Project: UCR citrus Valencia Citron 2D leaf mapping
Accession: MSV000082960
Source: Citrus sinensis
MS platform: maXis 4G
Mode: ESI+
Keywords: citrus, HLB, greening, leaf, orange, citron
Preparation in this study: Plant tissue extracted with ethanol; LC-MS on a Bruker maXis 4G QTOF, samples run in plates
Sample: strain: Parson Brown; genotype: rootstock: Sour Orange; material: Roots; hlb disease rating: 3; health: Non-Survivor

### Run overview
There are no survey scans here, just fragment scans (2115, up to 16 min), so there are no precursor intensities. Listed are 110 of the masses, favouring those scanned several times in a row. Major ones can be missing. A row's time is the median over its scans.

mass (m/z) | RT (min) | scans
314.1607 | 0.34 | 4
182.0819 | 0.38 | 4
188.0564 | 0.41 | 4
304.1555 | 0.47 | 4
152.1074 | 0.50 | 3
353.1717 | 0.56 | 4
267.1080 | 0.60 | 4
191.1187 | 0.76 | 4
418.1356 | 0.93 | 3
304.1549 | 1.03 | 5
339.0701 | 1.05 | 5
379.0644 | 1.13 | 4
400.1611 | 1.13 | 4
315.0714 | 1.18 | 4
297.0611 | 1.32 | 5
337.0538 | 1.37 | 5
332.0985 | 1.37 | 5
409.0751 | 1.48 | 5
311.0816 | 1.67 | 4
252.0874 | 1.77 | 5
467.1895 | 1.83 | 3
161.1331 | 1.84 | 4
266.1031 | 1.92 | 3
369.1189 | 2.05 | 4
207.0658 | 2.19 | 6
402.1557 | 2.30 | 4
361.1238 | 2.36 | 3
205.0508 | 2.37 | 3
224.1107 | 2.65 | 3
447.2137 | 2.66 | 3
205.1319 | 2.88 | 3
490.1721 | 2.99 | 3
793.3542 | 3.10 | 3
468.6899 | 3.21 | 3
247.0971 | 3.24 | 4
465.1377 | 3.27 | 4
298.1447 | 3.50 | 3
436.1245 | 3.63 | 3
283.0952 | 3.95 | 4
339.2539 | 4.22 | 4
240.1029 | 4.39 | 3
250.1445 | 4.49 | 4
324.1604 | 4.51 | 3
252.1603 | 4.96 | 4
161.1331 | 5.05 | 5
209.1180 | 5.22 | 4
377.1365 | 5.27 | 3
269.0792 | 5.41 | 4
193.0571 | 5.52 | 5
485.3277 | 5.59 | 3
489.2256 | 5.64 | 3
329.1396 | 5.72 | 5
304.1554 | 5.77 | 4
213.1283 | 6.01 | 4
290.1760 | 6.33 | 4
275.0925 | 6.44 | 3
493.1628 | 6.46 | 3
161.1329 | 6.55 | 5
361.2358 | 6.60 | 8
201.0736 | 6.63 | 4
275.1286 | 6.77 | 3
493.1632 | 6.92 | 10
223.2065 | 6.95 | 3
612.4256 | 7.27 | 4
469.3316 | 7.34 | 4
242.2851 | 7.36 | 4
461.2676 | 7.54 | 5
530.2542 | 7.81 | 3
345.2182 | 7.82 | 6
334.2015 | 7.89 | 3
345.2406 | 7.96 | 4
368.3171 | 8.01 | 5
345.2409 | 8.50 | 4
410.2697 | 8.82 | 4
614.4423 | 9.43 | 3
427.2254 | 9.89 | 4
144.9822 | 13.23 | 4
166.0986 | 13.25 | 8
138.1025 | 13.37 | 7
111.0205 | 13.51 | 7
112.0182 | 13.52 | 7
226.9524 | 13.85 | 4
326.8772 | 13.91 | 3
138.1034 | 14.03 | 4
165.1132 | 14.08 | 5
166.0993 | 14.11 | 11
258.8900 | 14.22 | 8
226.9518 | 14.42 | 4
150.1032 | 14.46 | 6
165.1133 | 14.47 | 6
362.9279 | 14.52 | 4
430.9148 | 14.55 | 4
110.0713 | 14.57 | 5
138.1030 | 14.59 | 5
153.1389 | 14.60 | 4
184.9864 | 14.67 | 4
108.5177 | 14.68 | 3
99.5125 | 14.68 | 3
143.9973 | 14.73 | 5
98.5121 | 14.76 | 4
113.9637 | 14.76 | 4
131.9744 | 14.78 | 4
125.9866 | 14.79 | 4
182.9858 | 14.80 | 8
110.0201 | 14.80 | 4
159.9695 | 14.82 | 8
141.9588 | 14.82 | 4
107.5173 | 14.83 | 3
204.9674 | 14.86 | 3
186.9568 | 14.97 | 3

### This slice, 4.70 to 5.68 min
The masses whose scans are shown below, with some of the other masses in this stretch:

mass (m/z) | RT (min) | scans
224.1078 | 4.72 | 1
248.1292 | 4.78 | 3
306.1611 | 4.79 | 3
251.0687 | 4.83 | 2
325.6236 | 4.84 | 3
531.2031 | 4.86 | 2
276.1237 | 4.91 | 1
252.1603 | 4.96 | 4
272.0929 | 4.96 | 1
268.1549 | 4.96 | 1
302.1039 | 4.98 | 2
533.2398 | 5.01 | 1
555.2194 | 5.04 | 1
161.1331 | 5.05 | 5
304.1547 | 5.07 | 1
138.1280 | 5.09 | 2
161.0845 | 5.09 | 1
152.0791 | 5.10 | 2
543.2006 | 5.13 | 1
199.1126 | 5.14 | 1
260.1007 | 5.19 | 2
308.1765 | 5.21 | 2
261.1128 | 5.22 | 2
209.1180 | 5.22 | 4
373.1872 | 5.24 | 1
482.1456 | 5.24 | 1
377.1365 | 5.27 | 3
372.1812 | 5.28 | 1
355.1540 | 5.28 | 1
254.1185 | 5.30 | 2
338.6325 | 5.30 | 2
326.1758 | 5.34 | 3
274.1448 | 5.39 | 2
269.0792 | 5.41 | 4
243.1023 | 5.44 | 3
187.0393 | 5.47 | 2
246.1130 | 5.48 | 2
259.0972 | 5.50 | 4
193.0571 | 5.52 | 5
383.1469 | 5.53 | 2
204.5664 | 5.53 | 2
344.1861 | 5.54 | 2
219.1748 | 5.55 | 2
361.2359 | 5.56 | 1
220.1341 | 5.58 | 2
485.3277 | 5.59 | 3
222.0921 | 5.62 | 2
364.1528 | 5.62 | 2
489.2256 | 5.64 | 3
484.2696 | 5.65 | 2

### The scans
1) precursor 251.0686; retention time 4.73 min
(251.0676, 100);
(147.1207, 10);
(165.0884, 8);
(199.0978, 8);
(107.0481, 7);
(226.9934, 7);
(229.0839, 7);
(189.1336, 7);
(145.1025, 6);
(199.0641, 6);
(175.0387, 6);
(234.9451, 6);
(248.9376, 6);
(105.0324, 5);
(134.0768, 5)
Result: Composition C14H12NaO3+; not identified further. Another ion of the same compound would help confirm this.

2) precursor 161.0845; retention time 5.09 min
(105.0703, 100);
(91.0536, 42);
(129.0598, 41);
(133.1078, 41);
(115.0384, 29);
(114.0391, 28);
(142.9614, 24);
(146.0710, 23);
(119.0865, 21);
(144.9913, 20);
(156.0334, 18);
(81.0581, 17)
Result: By mass alone: 119.0865 C9H11+, 105.0703 C8H9+.

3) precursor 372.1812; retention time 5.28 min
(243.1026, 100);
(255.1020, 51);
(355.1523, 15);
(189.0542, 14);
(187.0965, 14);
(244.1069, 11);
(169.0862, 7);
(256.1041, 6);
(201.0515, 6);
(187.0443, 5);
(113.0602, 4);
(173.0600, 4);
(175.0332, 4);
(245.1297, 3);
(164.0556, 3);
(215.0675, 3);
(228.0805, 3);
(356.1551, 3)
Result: Likely formula C21H22O5 ([M+NH4]+, ion C21H26NO5+). Confidence 0.89.
Peak formulas, by exact mass:
113.0602 = C6H9O2+
169.0862 = C9H13O3+
173.0600 = C11H9O2+
187.0965 = C9H15O4+
189.0542 = C11H9O3+
243.1026 = C15H15O3+
255.1020 = C16H15O3+
355.1523 = C21H23O5+

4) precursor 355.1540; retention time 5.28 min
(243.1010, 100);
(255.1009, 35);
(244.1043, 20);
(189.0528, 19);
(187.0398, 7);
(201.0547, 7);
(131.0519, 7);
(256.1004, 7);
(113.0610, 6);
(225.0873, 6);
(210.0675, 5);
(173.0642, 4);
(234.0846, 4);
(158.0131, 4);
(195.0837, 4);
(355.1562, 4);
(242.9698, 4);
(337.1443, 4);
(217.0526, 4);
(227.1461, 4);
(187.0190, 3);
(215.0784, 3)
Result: Comes out with scan 3, and together they fit one molecule, C21H22O5, as [M+NH4]+ there and [M+H]+ here. So this ion is probably C21H23O5+.
Peak formulas, by exact mass:
113.0610 = C6H9O2+
187.0398 = C11H7O3+
189.0528 = C11H9O3+
201.0547 = C12H9O3+
243.1010 = C15H15O3+
255.1009 = C16H15O3+
355.1562 = C21H23O5+ precursor

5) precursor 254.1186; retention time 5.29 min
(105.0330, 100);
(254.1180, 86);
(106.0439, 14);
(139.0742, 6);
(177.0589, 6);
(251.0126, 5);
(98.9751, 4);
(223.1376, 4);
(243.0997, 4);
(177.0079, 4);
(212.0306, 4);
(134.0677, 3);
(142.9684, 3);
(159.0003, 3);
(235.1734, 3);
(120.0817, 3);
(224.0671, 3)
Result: Composition C16H16NO2+; not identified further. A better scan would help confirm this. Confidence 0.97.
Peak formulas, by exact mass:
105.0330 = C7H5O+
139.0742 = C8H11O2+
254.1180 = C16H16NO2+ precursor

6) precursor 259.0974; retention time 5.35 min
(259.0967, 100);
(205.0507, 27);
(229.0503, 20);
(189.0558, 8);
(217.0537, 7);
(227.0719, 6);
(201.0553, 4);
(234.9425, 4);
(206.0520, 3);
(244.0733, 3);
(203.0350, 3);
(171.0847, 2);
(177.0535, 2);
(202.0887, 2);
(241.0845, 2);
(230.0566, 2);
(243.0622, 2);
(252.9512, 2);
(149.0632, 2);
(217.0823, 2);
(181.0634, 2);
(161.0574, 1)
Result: Likely formula C15H14O4 ([M+H]+, ion C15H15O4+). Confidence 0.86.
Peak formulas, by exact mass:
177.0535 = C10H9O3+
181.0634 = C13H9O+
189.0558 = C11H9O3+
201.0553 = C12H9O3+
203.0350 = C11H7O4+
205.0507 = C11H9O4+
227.0719 = C14H11O3+
229.0503 = C13H9O4+
241.0845 = C15H13O3+
259.0967 = C15H15O4+ precursor
Candidates for C15H14O4 [M+H]+, with the chance of each:
0.24 Xanthoxyletin, COc1c2c(cc3oc(=O)ccc13)OC(C)(C)C=C2
0.07 5-Methoxyseselin, COc1cc2c(c3oc(=O)ccc13)C=CC(C)(C)O2
0.69 something else

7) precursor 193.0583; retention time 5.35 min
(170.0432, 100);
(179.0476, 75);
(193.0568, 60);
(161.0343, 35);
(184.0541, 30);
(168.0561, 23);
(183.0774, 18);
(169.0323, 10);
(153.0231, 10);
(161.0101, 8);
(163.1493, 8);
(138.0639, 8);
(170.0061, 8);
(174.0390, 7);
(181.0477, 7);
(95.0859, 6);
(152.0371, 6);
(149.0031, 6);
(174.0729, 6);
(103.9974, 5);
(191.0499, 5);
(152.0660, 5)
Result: Unassigned.

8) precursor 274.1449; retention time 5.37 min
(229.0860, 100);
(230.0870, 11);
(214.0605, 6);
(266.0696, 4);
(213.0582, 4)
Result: Composition C16H20NO3+; not identified further. A better scan would help confirm this. Confidence 0.94.
Peak formulas, by exact mass:
229.0860 = C14H13O3+

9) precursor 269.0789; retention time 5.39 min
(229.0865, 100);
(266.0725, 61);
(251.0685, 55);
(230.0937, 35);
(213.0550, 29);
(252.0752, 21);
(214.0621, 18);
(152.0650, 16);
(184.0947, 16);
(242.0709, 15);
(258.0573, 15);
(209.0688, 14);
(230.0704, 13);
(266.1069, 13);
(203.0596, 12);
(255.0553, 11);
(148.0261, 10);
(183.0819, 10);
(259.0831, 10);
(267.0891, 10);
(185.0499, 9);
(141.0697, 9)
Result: Best ion formula, uncertain: C14H14NaO4+. A better scan would help confirm this. Confidence 0.78.
Peak formulas, by exact mass:
141.0697 = C11H9+
183.0819 = C13H11O+
213.0550 = C13H9O3+
229.0865 = C14H13O3+
251.0685 = C14H12NaO3+

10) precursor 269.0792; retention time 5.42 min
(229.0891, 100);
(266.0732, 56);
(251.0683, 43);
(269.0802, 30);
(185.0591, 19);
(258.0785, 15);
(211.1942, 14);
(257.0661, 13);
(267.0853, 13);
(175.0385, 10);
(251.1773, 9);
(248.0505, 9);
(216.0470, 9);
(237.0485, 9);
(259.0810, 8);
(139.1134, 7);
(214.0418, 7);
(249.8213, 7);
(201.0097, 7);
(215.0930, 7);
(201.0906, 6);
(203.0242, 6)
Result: Best ion formula, uncertain: C14H14NaO4+. A better scan would help confirm this. Much of the strong signal is not assigned to this ion.

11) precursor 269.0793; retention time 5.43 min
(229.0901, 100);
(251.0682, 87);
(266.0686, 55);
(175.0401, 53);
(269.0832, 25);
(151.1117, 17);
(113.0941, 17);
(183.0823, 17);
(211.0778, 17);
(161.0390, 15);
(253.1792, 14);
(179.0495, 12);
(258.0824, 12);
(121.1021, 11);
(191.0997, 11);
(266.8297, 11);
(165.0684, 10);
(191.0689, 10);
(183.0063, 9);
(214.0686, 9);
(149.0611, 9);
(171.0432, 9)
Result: Composition C14H14NaO4+; not identified further. A better scan would help confirm this. Much of the strong signal is not assigned to this ion.

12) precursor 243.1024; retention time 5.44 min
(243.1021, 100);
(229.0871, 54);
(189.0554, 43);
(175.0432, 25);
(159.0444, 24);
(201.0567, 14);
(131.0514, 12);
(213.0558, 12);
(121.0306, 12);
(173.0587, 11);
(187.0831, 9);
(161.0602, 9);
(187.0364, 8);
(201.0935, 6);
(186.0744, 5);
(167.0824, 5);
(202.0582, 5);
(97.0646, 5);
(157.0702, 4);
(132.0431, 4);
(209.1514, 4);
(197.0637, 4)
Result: Composition C15H15O3+; not identified further. Confidence 0.96. Class: Coumarins and derivatives.
Peak formulas, by exact mass:
97.0646 = C6H9O+
159.0444 = C10H7O2+
161.0602 = C10H9O2+
173.0587 = C11H9O2+
189.0554 = C11H9O3+
213.0558 = C13H9O3+
229.0871 = C14H13O3+
243.1021 = C15H15O3+ precursor
Candidates, with the chance of each:
0.21 Auraptenol, C=C(C)C(O)Cc1c(OC)ccc2ccc(=O)oc12 as [M+H-H2O]+
0.07 Micromarin F, COc1ccc2ccc(=O)oc2c1CC=C(C)CO as [M+H-H2O]+
0.04 Meranzin, COc1ccc2ccc(=O)oc2c1CC(O)C(C)(C)O as [M+H-2H2O]+
0.68 something else

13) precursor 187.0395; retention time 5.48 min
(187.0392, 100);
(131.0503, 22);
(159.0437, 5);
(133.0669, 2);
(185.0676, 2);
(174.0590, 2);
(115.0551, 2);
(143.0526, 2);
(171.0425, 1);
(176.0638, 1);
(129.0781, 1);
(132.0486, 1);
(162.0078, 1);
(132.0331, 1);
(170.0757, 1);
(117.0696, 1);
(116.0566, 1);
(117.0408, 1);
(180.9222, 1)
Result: Likely formula C11H6O3 ([M+H]+, ion C11H7O3+). A better scan would help confirm this. Confidence 0.81.
Peak formulas, by exact mass:
115.0551 = C9H7+
131.0503 = C9H7O+
159.0437 = C10H7O2+
187.0392 = C11H7O3+ precursor
Candidates for C11H6O3 [M+H]+, with the chance of each:
0.18 angelicin, O=c1ccc2ccc3occc3c2o1
0.09 Pseudoisopsoralen, O=c1ccc2ccc3ccoc3c2o1
0.07 Psoralen, O=c1ccc2cc3ccoc3cc2o1
0.07 pyrano[3,2-b][1]benzofuran-2-one, O=c1ccc2oc3ccccc3c2o1
0.06 furo[2,3-f]chromen-9-one, O=c1ccoc2ccc3ccoc3c12
0.53 something else

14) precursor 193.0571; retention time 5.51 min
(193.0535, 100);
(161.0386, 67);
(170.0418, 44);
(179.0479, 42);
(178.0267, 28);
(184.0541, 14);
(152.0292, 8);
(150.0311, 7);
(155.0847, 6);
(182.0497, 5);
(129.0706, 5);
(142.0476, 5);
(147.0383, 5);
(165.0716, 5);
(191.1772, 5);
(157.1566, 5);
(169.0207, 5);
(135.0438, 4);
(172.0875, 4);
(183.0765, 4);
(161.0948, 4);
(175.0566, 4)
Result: Probably not a sample metabolite as such: calcium adduct ion, CaC6H17O2S+. Confidence 0.59.

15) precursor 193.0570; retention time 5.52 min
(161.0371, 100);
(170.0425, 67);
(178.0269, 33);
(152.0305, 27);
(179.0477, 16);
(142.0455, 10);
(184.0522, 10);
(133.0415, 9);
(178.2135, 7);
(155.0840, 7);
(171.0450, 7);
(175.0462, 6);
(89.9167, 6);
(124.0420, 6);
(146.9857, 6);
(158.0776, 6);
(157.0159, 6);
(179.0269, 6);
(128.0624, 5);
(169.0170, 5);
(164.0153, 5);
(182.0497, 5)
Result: Probably not a sample metabolite as such: calcium adduct ion, CaC6H17O2S+. Confidence 0.59.

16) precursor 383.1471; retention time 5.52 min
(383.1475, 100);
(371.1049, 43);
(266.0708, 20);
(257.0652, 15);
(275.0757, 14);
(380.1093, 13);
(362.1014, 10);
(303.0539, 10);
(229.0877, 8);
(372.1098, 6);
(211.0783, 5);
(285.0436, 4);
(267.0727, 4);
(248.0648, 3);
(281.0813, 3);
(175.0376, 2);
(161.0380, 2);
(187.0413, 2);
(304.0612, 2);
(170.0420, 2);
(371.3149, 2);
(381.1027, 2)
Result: Best ion formula, uncertain: C22H23O6+. A better scan would help confirm this.

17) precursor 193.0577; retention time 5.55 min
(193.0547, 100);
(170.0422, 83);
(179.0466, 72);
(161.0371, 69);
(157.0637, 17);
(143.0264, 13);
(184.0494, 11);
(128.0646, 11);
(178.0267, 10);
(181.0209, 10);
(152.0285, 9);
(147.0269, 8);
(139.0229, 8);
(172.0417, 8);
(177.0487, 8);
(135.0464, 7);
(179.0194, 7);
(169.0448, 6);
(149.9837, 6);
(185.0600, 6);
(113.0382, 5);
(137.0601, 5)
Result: Probably not a sample metabolite as such: calcium adduct ion, CaC6H17O2S+. Confidence 0.59.

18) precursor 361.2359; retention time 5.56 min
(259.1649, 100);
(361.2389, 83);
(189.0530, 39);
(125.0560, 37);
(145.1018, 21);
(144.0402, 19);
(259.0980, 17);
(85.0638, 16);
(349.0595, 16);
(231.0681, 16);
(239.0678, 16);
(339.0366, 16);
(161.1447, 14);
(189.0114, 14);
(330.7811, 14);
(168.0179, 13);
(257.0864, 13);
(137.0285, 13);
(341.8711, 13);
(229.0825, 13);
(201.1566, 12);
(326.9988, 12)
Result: By mass alone: 145.1018 C11H13+.

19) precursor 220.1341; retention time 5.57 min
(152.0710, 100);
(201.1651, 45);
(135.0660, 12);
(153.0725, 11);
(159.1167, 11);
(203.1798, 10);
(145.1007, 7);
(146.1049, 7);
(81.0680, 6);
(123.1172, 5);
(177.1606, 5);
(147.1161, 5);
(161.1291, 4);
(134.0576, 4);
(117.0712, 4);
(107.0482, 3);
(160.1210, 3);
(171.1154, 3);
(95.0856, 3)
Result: Likely formula C13H17NO2 ([M+H]+, ion C13H18NO2+). Confidence 0.90.
Peak formulas, by exact mass:
123.1172 = C9H15+
145.1007 = C11H13+
147.1161 = C11H15+
152.0710 = C8H10NO2+
159.1167 = C12H15+
Candidates for C13H17NO2 [M+H]+, with the chance of each:
0.06 CC(C)=CCOc1ccc(C(C)=NO)cc1
0.04 (NE)-N-[1-(4-cyclopentyloxyphenyl)ethylidene]hydroxylamine, CC(=NO)c1ccc(OC2CCCC2)cc1
0.90 something else

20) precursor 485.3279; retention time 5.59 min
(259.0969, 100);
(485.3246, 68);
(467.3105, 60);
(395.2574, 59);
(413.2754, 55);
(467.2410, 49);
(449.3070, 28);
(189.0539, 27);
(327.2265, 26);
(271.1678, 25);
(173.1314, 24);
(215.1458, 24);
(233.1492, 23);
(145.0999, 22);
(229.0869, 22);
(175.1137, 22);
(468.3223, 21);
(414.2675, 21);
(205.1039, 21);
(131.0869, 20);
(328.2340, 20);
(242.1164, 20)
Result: Best ion formula, uncertain: C30H45O5+. Confidence 0.86.
Peak formulas, by exact mass:
131.0869 = C10H11+
145.0999 = C11H13+
173.1314 = C13H17+
189.0539 = C11H9O3+
229.0869 = C14H13O3+
259.0969 = C15H15O4+
271.1678 = C18H23O2+
395.2574 = C26H35O3+
449.3070 = C30H41O3+
485.3246 = C30H45O5+ precursor

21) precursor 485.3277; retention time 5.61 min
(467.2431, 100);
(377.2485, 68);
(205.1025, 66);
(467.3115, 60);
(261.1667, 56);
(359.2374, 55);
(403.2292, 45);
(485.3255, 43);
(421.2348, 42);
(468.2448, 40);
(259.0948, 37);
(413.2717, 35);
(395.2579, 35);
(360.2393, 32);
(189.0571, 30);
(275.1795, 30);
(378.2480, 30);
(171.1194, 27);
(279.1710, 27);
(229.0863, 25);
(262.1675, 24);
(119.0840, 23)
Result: Best ion formula, uncertain: C30H45O5+. A better scan would help confirm this. Much of the strong signal is not assigned to this ion.

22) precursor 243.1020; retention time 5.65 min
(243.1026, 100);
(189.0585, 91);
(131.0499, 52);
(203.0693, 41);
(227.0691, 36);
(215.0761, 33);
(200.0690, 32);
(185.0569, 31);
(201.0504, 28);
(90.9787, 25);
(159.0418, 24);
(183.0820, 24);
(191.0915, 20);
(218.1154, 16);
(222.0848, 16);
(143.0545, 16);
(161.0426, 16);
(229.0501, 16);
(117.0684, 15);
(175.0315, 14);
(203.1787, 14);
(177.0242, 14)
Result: Best ion formula, uncertain: C15H15O3+. Much of the strong signal is not assigned to this ion.

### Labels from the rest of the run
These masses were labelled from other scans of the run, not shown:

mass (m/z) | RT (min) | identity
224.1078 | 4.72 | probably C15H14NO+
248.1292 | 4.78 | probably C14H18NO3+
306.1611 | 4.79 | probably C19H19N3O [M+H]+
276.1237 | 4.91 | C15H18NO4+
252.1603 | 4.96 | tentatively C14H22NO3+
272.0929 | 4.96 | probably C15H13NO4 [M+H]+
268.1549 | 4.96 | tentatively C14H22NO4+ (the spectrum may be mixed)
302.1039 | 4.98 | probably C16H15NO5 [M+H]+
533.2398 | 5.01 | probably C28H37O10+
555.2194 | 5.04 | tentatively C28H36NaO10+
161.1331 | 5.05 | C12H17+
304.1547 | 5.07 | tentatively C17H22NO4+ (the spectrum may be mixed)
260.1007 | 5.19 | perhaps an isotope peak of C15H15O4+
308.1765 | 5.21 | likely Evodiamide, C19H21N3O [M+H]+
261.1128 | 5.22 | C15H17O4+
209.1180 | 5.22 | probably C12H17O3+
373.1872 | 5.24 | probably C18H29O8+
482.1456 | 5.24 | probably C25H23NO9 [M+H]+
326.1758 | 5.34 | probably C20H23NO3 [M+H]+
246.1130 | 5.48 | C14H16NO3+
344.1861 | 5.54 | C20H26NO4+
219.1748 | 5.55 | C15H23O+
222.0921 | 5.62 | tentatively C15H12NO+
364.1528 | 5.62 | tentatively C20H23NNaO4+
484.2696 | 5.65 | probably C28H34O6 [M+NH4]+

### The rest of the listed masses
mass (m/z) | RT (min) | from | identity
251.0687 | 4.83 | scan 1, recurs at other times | probably C14H12NaO3+ (perhaps background, or a peak's tail)
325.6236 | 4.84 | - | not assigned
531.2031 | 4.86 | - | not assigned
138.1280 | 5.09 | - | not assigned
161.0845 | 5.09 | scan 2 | not assigned
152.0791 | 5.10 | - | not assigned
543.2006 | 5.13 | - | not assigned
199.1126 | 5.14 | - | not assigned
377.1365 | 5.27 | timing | probably [M+Na]+ of the molecule that gives 372.1812 (C21H22O5)
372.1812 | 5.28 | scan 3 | probably C21H22O5 [M+NH4]+
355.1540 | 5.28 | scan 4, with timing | probably [M+H]+ of the molecule that gives 372.1812 (C21H22O5)
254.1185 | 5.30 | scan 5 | probably C16H16NO2+
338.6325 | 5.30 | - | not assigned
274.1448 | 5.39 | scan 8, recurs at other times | probably C16H20NO3+ (perhaps background, or a peak's tail)
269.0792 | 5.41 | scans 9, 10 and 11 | tentatively C14H14NaO4+
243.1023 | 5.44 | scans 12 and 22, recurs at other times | C15H15O3+ (perhaps background, or a peak's tail)
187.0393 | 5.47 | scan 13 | probably C11H6O3 [M+H]+
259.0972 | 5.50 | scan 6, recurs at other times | probably C15H14O4 [M+H]+ (perhaps background, or a peak's tail)
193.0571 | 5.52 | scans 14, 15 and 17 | probably a calcium adduct ion
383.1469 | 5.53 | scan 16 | tentatively C22H23O6+
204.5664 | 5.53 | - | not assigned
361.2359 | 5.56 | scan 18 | not assigned
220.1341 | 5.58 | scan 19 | probably C13H17NO2 [M+H]+
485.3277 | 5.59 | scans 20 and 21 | tentatively C30H45O5+
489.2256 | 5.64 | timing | probably [M+Na]+ of the molecule that gives 484.2696 (C28H34O6)

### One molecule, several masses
- At 5.28 min, 3 masses probably come from one molecule, C21H22O5: 372.1812 [M+NH4]+, 355.1540 [M+H]+ and 377.1365 [M+Na]+.
- At 5.65 min, 2 masses probably come from one molecule, C28H34O6: 484.2696 [M+NH4]+ and 489.2256 [M+Na]+.